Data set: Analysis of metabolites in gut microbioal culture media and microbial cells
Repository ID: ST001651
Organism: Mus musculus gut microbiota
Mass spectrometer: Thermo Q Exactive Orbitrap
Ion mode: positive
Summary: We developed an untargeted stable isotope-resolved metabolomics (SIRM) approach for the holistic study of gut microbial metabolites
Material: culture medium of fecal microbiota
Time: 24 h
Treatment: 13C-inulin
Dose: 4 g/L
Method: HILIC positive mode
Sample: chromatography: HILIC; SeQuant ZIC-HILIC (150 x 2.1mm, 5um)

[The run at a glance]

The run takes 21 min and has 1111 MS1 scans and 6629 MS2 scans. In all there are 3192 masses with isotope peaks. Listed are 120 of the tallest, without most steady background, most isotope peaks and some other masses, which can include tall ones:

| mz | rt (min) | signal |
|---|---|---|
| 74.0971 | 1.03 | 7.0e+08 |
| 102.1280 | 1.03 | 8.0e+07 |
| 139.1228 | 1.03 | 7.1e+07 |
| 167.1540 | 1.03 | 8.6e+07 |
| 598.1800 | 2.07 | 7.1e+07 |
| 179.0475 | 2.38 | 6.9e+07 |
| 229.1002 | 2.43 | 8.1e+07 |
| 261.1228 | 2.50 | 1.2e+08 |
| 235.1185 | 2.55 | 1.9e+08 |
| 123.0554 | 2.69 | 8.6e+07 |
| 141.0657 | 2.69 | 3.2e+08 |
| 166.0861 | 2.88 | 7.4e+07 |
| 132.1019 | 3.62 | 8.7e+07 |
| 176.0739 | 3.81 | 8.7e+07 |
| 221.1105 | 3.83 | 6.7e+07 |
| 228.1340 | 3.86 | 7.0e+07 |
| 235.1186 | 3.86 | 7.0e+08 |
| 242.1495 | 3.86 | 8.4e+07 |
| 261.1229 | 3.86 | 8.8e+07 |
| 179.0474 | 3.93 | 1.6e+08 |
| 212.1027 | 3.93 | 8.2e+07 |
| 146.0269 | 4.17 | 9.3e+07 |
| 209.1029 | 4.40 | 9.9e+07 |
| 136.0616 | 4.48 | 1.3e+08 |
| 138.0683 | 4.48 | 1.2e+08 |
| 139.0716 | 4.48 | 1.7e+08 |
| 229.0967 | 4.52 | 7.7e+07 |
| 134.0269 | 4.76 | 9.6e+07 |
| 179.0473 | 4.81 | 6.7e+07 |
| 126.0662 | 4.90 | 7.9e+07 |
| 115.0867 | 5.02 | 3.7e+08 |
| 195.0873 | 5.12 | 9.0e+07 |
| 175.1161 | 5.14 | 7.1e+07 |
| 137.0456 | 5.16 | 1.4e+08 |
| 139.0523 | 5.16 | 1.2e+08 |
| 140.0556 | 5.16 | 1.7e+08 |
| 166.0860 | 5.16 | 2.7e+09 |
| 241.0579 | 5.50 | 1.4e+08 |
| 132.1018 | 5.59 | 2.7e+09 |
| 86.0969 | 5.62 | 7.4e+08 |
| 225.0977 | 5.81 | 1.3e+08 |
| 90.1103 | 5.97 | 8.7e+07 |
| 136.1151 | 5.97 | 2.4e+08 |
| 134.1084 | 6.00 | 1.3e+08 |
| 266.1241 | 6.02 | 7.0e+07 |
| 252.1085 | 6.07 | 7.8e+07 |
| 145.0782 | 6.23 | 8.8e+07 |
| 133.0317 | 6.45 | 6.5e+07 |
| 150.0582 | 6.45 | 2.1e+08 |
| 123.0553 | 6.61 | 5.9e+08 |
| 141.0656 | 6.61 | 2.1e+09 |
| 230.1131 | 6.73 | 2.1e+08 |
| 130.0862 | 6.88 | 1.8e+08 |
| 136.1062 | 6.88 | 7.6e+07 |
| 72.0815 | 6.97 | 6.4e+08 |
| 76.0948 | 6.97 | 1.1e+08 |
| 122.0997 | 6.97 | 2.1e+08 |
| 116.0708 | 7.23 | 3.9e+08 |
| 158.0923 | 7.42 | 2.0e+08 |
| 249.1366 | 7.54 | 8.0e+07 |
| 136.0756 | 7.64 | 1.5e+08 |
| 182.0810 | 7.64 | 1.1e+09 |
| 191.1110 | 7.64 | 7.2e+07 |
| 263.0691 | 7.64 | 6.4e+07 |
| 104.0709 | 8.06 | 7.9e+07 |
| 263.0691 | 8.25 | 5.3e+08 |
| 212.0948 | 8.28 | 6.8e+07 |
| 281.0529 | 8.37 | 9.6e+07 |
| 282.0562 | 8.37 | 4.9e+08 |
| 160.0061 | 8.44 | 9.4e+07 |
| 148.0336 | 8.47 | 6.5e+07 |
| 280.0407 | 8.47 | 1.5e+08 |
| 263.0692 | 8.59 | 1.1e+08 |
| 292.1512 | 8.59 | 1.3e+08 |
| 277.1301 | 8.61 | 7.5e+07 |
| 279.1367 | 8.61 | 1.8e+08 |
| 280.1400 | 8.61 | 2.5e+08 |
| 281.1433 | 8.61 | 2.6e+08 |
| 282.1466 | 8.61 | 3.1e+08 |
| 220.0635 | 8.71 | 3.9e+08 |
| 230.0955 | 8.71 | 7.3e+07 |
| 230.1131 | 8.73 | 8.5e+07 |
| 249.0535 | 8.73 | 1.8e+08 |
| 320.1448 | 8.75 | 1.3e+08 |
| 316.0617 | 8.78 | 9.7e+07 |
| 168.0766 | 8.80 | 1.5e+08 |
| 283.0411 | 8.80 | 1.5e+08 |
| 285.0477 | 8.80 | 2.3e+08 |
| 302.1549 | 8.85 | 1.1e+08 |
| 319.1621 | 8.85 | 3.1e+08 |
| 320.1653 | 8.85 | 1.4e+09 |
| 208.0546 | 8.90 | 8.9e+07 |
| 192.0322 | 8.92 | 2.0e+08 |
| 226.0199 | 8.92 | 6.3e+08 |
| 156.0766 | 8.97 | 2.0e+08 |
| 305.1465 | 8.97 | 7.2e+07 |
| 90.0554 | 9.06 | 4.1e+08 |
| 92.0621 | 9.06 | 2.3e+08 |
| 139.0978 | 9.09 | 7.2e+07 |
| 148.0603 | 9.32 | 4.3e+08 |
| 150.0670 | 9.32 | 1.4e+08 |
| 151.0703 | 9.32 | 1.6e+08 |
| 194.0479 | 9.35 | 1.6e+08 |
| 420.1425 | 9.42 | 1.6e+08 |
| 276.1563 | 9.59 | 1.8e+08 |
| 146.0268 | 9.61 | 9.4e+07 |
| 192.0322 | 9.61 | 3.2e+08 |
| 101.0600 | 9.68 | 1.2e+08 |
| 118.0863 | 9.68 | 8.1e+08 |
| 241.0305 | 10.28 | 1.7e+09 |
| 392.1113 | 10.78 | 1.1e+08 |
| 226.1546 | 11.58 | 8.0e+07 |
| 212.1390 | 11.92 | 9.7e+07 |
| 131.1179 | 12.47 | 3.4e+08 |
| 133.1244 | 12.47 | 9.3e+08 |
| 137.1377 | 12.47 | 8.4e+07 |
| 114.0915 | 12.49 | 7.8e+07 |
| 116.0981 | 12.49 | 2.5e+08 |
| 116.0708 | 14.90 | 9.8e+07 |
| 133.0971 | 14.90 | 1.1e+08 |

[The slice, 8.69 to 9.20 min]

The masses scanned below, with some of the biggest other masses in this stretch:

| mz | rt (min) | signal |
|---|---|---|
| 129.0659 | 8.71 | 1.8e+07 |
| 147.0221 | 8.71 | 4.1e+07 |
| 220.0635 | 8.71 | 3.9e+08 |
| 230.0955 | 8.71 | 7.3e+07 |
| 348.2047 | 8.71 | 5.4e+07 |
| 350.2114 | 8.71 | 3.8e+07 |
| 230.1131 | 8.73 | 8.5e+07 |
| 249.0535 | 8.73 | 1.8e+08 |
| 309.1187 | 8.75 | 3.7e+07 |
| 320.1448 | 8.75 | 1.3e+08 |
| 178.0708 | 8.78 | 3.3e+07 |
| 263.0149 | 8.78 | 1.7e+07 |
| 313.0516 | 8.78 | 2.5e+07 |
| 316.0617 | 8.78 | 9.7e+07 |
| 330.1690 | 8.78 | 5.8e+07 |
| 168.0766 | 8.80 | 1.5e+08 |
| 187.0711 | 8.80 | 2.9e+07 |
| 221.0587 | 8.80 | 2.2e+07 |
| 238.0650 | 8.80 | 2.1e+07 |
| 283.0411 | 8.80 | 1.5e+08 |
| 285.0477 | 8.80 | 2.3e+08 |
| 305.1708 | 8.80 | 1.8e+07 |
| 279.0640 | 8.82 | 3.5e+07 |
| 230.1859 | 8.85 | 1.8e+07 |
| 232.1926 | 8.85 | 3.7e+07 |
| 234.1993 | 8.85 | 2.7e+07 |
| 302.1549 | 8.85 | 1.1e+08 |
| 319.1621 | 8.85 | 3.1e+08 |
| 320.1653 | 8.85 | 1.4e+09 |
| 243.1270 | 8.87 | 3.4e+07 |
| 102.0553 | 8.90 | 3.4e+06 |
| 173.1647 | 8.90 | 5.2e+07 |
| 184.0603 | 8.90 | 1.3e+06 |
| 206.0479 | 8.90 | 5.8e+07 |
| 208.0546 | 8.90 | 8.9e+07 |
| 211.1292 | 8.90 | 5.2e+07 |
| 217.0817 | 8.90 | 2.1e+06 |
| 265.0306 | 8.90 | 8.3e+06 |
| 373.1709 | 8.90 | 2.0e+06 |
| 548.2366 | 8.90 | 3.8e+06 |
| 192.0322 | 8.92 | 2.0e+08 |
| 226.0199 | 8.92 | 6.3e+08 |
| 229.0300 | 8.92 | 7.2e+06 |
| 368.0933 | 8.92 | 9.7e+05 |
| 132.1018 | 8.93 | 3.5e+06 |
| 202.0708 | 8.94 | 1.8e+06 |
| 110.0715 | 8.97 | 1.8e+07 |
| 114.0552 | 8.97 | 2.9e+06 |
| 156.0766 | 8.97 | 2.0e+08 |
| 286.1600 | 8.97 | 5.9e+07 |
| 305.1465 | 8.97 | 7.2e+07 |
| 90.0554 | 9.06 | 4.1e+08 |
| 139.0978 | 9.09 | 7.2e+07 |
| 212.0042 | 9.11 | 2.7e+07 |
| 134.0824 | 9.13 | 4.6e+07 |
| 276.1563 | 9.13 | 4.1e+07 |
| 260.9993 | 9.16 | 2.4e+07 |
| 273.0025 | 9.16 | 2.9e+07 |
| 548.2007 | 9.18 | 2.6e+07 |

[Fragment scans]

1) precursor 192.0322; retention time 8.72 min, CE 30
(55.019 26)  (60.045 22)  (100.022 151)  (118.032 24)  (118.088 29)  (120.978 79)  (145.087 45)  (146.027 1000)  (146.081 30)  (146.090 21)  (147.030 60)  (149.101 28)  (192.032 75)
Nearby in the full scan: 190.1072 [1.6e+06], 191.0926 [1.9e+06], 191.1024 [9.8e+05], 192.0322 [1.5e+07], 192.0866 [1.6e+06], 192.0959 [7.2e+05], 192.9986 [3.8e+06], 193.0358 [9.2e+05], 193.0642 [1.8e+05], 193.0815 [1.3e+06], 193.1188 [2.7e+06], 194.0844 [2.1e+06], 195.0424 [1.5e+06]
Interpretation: C6H10NO4S+; most likely C6H9NO4S as [M+H]+. No structure assigned. This spectrum alone may not be enough to confirm it.
Assigned peaks: 100.022 C4H6NS+; 146.027 C5H8NO2S+; 192.032 precursor
Chance of each structure for C6H9NO4S [M+H]+: thiomorpholine-2,5-dicarboxylic acid, O=C(O)C1CSC(C(=O)O)CN1 25%; 2-methyl-1,3-thiazolidine-2,4-dicarboxylic acid, CC1(C(=O)O)NC(C(=O)O)CS1 17%; thiomorpholine-3,5-dicarboxylic acid, O=C(O)C1CSCC(C(=O)O)N1 5%; 2-(carboxymethyl)-1,3-thiazolidine-4-carboxylic acid, O=C(O)CC1NC(C(=O)O)CS1 3%; other 50%

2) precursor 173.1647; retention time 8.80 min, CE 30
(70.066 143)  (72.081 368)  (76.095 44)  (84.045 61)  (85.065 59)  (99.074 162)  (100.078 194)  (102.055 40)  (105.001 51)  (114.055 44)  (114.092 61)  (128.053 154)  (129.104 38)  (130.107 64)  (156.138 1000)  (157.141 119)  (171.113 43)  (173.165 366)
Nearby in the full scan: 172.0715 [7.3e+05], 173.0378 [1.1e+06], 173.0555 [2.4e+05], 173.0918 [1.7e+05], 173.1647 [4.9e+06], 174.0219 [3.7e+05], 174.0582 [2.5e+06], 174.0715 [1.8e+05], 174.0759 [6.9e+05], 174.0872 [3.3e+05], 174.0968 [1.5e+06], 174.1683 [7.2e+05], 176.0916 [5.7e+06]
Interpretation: C9H21N2O+; most likely C9H20N2O as [M+H]+. No structure assigned.
Assigned peaks: 70.066 C4H8N+; 72.081 C4H10N+; 84.045 C4H6NO+; 85.065 C5H9O+; 114.092 C6H12NO+; 156.138 C9H18NO+; 173.165 precursor

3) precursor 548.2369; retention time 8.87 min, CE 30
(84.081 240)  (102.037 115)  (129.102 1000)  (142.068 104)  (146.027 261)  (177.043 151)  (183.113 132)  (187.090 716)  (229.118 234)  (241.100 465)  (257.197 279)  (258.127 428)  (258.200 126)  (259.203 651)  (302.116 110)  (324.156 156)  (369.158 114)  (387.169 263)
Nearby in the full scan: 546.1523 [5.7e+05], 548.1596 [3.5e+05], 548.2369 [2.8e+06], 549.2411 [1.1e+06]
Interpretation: Small ions: 129.102 C6H13N2O+, 84.081 C5H10N+. Possible markers: 84.081 (lysine or pipecolate immonium).

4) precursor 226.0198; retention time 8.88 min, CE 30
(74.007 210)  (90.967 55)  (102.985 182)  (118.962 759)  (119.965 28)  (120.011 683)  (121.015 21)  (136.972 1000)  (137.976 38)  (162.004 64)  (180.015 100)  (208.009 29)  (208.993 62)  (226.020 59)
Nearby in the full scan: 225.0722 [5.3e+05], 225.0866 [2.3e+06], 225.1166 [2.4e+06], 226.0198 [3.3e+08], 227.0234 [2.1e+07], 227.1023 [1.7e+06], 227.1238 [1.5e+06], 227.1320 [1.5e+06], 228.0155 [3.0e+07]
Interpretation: C6H12NO4S2+; most likely C6H11NO4S2 as [M+H]+. No structure assigned.
Assigned peaks: 74.007 C2H4NS+; 90.967 C2H3S2+; 102.985 C3H3O2S+; 118.962 C3H3OS2+; 120.011 C3H6NO2S+; 136.972 C3H5O2S2+; 162.004 C5H8NOS2+; 180.015 C5H10NO2S2+; 208.993 C6H9O4S2+; 226.020 precursor
Chance of each structure for C6H11NO4S2 [M+H]+: 2-amino-3-(2-carboxyethyldisulfanyl)propanoic acid, NC(CSSCCC(=O)O)C(=O)O (in silico) 21%; 2-amino-3-(1-carboxyethyldisulfanyl)propanoic acid, CC(SSCC(N)C(=O)O)C(=O)O 4%; other 75%

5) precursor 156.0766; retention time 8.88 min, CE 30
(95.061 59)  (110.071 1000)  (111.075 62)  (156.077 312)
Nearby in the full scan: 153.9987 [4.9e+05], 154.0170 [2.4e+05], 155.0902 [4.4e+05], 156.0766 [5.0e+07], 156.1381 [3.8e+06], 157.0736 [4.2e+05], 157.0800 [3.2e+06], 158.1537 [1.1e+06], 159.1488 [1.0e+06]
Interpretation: Best structure, with high confidence: histidine, NC(Cc1c[nH]cn1)C(=O)O (C6H9N3O2, [M+H]+). Likely class: Carboxylic acids and derivatives.
Assigned peaks: 95.061 C5H7N2+; 110.071 C5H8N3+ histidine immonium; 156.077 precursor
Chance of each structure for C6H9N3O2 [M+H]+: histidine, NC(Cc1c[nH]cn1)C(=O)O 91%; other 9%

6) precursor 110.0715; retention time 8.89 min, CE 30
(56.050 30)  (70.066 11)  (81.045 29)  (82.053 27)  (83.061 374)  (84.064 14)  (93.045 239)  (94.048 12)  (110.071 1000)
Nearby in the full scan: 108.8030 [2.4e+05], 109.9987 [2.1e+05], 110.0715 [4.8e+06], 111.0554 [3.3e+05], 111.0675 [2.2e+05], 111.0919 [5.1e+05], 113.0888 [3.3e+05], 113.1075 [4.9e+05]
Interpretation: Comes out with scan 5, which has this ion among its fragments, so it may be a piece formed before the scan. From this scan alone: The ion is C5H8N3+. Possibly formed in the source.
Assigned peaks: 56.050 C3H6N+; 81.045 C4H5N2+; 83.061 C4H7N2+; 93.045 C5H5N2+; 110.071 precursor

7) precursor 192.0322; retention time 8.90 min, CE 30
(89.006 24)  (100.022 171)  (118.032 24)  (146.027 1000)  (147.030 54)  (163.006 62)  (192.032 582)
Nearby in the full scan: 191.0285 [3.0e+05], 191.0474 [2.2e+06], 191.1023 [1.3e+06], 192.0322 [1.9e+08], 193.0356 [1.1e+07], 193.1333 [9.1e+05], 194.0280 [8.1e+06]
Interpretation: The ion is C6H10NO4S+.
Assigned peaks: 100.022 C4H6NS+; 146.027 C5H8NO2S+; 163.006 C5H7O4S+; 192.032 precursor

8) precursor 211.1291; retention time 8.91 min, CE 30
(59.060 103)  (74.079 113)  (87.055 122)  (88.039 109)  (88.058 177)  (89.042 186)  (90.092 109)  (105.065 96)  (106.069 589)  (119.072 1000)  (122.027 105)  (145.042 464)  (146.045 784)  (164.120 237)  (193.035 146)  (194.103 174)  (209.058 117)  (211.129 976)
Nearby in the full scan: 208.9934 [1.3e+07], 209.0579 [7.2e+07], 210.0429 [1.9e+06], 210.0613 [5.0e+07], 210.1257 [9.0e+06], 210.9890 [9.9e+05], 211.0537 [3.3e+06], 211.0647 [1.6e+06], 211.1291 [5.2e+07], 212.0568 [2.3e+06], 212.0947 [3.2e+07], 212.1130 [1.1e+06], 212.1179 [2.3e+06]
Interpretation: The ion at 106.069 would be the monomer if this is a proton-bound dimer. Precursor loses NH3 to 194.103. Small ions: 90.092 C4H12NO+, 59.060 C2H7N2+.

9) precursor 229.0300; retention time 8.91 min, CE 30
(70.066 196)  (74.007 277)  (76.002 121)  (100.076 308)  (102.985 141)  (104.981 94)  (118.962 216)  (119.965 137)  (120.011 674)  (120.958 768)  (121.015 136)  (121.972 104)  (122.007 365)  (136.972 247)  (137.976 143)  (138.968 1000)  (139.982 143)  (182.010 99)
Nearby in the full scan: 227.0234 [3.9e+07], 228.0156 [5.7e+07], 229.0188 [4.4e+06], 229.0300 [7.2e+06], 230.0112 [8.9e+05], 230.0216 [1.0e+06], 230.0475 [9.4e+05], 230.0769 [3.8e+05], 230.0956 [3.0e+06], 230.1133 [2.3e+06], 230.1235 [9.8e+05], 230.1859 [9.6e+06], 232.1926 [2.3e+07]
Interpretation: Small ions: 70.066 C4H8N+. Possible markers: 70.066 (proline immonium).

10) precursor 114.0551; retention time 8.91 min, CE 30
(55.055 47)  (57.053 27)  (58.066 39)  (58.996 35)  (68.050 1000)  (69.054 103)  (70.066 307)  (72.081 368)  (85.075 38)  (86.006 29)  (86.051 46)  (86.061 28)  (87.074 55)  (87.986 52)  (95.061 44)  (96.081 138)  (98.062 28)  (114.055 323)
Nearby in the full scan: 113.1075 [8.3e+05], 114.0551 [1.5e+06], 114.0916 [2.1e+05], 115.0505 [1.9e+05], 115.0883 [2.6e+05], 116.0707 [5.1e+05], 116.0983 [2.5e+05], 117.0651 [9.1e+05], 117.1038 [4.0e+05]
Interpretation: C5H8NO2+; most likely C5H7NO2 as [M+H]+. No structure assigned.
Assigned peaks: 55.055 C4H7+; 68.050 C4H6N+; 70.066 C4H8N+; 114.055 precursor
Chance of each structure for C5H7NO2 [M+H]+: 3,4-Dihydro-2H-pyrrole-5-carboxylic acid, O=C(O)C1=NCCC1 12%; other 88%

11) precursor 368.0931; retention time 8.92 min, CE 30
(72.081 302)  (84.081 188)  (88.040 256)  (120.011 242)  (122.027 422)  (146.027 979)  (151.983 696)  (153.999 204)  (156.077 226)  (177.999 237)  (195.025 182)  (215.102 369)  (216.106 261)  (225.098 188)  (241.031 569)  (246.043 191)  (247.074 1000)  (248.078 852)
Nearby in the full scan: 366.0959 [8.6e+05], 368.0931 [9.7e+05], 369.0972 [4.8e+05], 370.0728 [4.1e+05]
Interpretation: Small ions: 156.077 C6H10N3O2+, 88.040 C3H6NO2+, 84.081 C5H10N+, 72.081 C4H10N+. Possible markers: 84.081 (lysine or pipecolate immonium).

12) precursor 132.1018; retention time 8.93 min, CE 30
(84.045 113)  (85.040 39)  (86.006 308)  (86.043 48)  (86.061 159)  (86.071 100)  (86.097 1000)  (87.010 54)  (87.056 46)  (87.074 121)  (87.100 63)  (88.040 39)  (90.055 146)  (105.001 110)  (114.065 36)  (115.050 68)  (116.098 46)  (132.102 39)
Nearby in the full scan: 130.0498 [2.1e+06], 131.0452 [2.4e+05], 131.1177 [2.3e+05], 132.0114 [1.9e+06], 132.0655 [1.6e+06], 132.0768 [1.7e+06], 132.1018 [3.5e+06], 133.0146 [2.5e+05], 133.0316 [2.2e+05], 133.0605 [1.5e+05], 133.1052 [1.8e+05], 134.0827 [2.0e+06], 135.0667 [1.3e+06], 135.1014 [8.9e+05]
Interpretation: The ion is C6H14NO2+. Likely class: Carboxylic acids and derivatives.
Assigned peaks: 84.045 C4H6NO+; 86.061 C4H8NO+; 86.097 C5H12N+; 90.055 C3H8NO2+; 132.102 precursor
Chance of each structure for C6H13NO2 [M+H]+: Leucine, CC(C)CC(N)C(=O)O 7%; Isoleucine, CCC(C)C(N)C(=O)O 5%; other 88%

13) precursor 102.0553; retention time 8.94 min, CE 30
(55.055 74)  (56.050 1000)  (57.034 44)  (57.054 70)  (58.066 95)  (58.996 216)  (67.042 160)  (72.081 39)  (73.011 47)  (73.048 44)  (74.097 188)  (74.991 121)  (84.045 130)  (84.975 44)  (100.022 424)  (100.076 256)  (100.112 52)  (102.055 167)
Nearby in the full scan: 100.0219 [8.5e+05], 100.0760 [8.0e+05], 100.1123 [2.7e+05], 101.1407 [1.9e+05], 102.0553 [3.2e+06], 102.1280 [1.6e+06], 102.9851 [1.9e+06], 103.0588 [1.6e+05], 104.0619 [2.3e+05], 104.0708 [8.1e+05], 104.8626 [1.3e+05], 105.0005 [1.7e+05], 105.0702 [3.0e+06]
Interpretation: Ion formula probably C4H8NO2+.
Assigned peaks: 56.050 C3H6N+; 57.034 C3H5O+; 58.066 C3H8N+; 84.045 C4H6NO+; 102.055 precursor

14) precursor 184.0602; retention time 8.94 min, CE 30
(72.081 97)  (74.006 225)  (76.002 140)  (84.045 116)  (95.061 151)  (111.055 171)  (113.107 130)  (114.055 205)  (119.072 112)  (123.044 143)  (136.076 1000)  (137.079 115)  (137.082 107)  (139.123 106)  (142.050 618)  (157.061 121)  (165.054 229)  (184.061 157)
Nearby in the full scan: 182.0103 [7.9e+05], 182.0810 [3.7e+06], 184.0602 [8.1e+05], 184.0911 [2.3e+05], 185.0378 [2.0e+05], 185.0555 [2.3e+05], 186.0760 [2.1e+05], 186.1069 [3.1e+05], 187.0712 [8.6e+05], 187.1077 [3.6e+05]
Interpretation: Ion formula probably C8H10NO4+.

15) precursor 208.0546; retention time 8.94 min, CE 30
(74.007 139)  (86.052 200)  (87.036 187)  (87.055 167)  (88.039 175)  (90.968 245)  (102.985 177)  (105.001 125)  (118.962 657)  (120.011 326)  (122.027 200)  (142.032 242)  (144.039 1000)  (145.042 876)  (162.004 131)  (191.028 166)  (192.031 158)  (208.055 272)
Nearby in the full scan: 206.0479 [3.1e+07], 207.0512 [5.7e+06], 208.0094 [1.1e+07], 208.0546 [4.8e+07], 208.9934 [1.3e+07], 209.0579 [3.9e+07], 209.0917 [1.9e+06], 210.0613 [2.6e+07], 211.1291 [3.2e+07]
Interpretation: The ion is C7H12NO4S+. What was isolated is the M+2 isotope of that ion.

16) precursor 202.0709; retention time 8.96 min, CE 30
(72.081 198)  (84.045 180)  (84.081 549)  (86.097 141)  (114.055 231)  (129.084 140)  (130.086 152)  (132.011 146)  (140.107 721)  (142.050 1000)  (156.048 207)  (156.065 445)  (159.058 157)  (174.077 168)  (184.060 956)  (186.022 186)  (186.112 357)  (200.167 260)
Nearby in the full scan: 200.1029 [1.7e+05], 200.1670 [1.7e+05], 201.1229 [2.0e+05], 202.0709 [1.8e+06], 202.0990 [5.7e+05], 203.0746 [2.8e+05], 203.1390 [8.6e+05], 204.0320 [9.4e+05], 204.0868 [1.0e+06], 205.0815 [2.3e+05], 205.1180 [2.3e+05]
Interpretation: The ion is C8H12NO5+.
Assigned peaks: 72.081 C4H10N+; 84.045 C4H6NO+; 84.081 C5H10N+; 86.097 C5H12N+; 114.055 C5H8NO2+; 130.086 C6H12NO2+; 142.050 C6H8NO3+; 156.065 C7H10NO3+; 174.077 C7H12NO4+; 184.060 C8H10NO4+
Chance of each structure for C8H11NO5 [M+H]+: 1-(2-carboxyethyl)-5-oxopyrrolidine-2-carboxylic acid, O=C(O)CCN1C(=O)CCC1C(=O)O 20%; other 80%

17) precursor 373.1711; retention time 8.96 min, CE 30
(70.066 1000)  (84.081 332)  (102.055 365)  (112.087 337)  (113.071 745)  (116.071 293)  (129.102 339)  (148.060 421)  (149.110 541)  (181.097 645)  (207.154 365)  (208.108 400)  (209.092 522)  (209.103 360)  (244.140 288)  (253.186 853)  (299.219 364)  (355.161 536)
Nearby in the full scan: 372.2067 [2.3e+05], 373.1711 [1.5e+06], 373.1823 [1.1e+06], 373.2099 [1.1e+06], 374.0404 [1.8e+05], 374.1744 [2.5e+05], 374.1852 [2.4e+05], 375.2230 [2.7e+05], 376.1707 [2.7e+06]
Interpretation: Ion formula probably C15H25N4O7+. Another ion of the same compound would help confirm this. The spectrum may be mixed.
Assigned peaks: 70.066 C4H8N+; 84.081 C5H10N+; 102.055 C4H8NO2+; 112.087 C5H10N3+; 113.071 C5H9N2O+; 116.071 C5H10NO2+; 129.102 C6H13N2O+; 148.060 C5H10NO4+; 181.097 C9H13N2O2+; 208.108 C10H14N3O2+; 209.092 C10H13N2O3+; 355.161 C15H23N4O6+

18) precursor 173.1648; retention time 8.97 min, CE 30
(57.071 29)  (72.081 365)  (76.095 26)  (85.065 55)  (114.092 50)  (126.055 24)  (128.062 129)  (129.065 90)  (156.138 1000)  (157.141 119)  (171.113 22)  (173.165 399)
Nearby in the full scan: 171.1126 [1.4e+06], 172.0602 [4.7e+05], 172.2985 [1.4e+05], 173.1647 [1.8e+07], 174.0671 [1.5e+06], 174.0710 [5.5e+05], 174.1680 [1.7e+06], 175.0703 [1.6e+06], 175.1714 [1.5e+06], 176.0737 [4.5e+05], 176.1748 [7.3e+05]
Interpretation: C9H21N2O+; most likely C9H20N2O as [M+H]+. No structure assigned.
Assigned peaks: 72.081 C4H10N+; 85.065 C5H9O+; 114.092 C6H12NO+; 156.138 C9H18NO+; 173.165 precursor

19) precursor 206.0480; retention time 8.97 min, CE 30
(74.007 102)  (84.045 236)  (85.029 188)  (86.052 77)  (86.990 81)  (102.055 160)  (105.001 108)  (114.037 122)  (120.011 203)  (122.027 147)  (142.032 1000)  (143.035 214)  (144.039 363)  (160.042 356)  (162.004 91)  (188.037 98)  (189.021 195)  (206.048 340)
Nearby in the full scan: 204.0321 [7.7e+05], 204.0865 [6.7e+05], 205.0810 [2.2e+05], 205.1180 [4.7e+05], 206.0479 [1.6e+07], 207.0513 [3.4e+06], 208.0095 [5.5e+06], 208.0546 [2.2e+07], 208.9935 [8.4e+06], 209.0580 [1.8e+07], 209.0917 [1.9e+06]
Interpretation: The ion is C7H12NO4S+.
Assigned peaks: 74.007 C2H4NS+; 84.045 C4H6NO+; 85.029 C4H5O2+; 86.990 C3H3OS+; 102.055 C4H8NO2+; 105.001 C3H5O2S+; 114.037 C5H8NS+; 120.011 C3H6NO2S+; 122.027 C3H8NO2S+; 142.032 C6H8NOS+; 160.042 C6H10NO2S+; 188.037 C7H10NO3S+; 189.021 C7H9O4S+; 206.048 precursor
Chance of each structure for C7H11NO4S [M+H]+: 4-[[(1R)-1-carboxy-2-sulfanylethyl]amino]but-2-enoic acid, O=C(O)C=CCNC(CS)C(=O)O 7%; 4-[(2R)-2-amino-2-carboxyethyl]sulfanylbut-2-enoic acid, NC(CSCC=CC(=O)O)C(=O)O 5%; other 88%

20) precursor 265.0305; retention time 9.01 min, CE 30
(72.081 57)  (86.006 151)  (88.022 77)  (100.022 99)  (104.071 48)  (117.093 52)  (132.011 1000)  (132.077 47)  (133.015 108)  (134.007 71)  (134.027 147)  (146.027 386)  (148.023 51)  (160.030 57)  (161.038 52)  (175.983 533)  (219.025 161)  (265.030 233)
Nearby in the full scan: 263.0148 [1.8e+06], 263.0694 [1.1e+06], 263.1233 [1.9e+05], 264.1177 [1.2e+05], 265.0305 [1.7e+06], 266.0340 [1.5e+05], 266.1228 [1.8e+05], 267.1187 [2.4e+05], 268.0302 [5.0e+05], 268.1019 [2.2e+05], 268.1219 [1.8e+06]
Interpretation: C8H13N2O4S2+; most likely C8H12N2O4S2 as [M+H]+. No structure assigned.
Assigned peaks: 72.081 C4H10N+; 86.006 C3H4NS+; 88.022 C3H6NS+; 100.022 C4H6NS+; 104.071 C4H10NO2+; 132.011 C4H6NO2S+; 134.027 C4H8NO2S+; 146.027 C5H8NO2S+; 161.038 C5H9N2O2S+; 175.983 C5H6NO2S2+; 219.025 C7H11N2O2S2+; 265.030 precursor
Chance of each structure for C8H12N2O4S2 [M+H]+: O=C(O)C1CSC(C2NC(C(=O)O)CS2)N1 (in silico) 10%; other 90%

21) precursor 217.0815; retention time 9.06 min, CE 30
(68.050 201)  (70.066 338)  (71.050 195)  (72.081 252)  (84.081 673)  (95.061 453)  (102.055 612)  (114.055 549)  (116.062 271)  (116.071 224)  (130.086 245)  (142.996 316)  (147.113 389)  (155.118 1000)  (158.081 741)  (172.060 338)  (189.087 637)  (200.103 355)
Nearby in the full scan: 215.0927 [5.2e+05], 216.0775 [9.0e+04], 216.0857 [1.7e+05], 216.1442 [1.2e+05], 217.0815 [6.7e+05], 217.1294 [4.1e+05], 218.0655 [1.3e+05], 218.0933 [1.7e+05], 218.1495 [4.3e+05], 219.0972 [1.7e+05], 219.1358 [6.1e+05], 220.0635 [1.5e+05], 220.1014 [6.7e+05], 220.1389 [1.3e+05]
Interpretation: C8H13N2O5+; most likely C8H12N2O5 as [M+H]+. No structure assigned. This scan alone may not settle the call.
Assigned peaks: 68.050 C4H6N+; 70.066 C4H8N+; 71.050 C4H7O+; 72.081 C4H10N+; 84.081 C5H10N+; 95.061 C5H7N2+; 102.055 C4H8NO2+; 114.055 C5H8NO2+; 116.071 C5H10NO2+; 130.086 C6H12NO2+; 158.081 C7H12NO3+; 172.060 C7H10NO4+; 189.087 C7H13N2O4+

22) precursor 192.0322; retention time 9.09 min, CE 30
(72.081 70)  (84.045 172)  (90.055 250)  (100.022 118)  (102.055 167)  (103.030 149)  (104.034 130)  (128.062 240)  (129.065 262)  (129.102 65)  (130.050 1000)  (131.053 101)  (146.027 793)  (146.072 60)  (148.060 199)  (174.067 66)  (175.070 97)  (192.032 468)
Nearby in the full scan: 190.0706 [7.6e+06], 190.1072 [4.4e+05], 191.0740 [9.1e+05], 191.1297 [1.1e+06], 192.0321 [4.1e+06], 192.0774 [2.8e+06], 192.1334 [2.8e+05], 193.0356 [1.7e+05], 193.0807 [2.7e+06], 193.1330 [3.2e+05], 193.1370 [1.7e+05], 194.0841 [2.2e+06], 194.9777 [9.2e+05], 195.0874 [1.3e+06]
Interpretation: C6H10NO4S+; most likely C6H9NO4S as [M+H]+. No structure assigned.
Assigned peaks: 72.081 C4H10N+; 84.045 C4H6NO+; 90.055 C3H8NO2+; 100.022 C4H6NS+; 102.055 C4H8NO2+; 104.034 C3H6NO3+; 130.050 C5H8NO3+; 146.027 C5H8NO2S+; 148.060 C5H10NO4+; 192.032 precursor
Chance of each structure for C6H9NO4S [M+H]+: 2-methyl-1,3-thiazolidine-2,4-dicarboxylic acid, CC1(C(=O)O)NC(C(=O)O)CS1 10%; thiomorpholine-3,5-dicarboxylic acid, O=C(O)C1CSCC(C(=O)O)N1 8%; other 82%

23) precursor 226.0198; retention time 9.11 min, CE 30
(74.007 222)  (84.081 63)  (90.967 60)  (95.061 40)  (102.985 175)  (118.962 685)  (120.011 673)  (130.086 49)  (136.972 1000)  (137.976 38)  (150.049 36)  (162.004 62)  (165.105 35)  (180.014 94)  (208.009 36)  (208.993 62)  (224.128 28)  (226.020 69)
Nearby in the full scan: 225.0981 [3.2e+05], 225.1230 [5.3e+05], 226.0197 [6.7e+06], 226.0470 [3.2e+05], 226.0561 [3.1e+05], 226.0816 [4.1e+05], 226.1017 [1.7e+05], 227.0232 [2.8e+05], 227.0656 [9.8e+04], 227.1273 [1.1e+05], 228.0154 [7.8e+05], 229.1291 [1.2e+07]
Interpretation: C6H12NO4S2+; most likely C6H11NO4S2 as [M+H]+. No structure assigned. Likely class: Carboxylic acids and derivatives.
Assigned peaks: 74.007 C2H4NS+; 84.081 C5H10N+; 90.967 C2H3S2+; 102.985 C3H3O2S+; 118.962 C3H3OS2+; 120.011 C3H6NO2S+; 130.086 C6H12NO2+; 136.972 C3H5O2S2+; 162.004 C5H8NOS2+; 180.014 C5H10NO2S2+; 208.993 C6H9O4S2+; 226.020 precursor
Chance of each structure for C6H11NO4S2 [M+H]+: 2-amino-3-(2-carboxyethyldisulfanyl)propanoic acid, NC(CSSCCC(=O)O)C(=O)O (in silico) 21%; 2-amino-3-(1-carboxyethyldisulfanyl)propanoic acid, CC(SSCC(N)C(=O)O)C(=O)O 4%; other 75%

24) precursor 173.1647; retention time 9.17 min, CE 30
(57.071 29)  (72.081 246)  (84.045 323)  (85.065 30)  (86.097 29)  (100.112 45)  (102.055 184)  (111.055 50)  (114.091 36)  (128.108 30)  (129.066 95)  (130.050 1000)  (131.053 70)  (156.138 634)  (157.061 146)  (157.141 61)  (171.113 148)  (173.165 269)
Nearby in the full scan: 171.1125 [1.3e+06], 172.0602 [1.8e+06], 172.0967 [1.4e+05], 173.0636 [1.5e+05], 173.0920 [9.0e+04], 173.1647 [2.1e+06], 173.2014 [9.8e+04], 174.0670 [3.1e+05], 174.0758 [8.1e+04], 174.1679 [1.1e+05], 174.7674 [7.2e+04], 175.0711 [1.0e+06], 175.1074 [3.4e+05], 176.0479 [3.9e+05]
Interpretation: C9H21N2O+; most likely C9H20N2O as [M+H]+. No structure assigned. Some main peaks are unassigned, so the spectrum may be mixed.

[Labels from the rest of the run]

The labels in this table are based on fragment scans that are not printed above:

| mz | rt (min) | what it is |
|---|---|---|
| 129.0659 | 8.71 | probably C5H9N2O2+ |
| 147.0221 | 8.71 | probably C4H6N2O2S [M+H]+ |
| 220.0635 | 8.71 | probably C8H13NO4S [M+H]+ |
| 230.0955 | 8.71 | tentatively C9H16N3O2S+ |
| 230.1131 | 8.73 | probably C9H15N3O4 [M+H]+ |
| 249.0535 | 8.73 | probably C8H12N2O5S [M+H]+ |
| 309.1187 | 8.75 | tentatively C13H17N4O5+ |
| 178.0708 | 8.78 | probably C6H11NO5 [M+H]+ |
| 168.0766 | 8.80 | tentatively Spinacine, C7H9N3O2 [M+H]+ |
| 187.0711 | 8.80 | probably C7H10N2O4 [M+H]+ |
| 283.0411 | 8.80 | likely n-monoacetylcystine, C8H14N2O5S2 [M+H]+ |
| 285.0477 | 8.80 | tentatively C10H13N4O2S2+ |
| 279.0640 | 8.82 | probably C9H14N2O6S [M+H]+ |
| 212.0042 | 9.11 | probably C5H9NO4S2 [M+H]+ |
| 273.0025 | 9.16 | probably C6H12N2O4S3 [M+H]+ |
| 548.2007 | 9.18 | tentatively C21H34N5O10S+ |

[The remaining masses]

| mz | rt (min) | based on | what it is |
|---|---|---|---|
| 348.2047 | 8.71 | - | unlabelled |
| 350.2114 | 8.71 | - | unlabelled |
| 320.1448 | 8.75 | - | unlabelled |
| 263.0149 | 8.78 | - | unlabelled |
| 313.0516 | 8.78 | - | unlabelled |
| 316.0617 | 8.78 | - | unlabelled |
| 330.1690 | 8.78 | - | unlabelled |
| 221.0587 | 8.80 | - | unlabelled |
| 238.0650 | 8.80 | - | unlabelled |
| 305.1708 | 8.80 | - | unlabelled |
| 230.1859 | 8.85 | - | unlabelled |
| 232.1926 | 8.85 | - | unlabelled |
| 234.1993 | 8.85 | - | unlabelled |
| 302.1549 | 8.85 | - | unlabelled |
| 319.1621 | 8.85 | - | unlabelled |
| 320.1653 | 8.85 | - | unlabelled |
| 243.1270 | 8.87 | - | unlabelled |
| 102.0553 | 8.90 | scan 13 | tentatively C4H8NO2+ |
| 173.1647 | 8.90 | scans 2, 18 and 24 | probably C9H20N2O [M+H]+ |
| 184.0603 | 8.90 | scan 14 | tentatively C8H10NO4+ |
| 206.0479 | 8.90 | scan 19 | C7H12NO4S+ |
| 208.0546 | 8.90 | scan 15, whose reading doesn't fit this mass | unlabelled |
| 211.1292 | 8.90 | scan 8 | unlabelled |
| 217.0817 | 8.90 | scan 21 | probably C8H12N2O5 [M+H]+ |
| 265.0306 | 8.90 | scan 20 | probably C8H12N2O4S2 [M+H]+ |
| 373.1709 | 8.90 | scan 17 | tentatively C15H25N4O7+ (the spectrum may be mixed) |
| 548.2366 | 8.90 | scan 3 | unlabelled |
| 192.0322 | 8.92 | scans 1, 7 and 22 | probably C6H9NO4S [M+H]+ |
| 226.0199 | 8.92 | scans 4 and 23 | probably C6H11NO4S2 [M+H]+ |
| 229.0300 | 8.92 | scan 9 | unlabelled |
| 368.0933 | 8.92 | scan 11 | unlabelled |
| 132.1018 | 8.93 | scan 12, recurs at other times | C6H14NO2+ (perhaps background, or a peak's tail) |
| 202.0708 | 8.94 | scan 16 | C8H12NO5+ |
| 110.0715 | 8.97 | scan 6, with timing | C5H8N3+, probably an in-source fragment of the molecule that gives 156.0766 (histidine) |
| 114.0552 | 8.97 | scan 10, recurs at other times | probably C5H7NO2 [M+H]+ (perhaps background, or a peak's tail) |
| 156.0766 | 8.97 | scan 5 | histidine, C6H9N3O2 [M+H]+ |
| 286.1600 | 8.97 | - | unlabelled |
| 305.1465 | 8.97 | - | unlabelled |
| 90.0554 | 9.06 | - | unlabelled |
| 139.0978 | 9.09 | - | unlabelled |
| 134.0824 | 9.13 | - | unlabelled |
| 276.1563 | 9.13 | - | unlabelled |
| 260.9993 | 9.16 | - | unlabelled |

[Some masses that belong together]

- At 8.97 min, 2 masses probably come from one molecule, histidine (C6H9N3O2): 156.0766 [M+H]+ and 110.0715 fragment.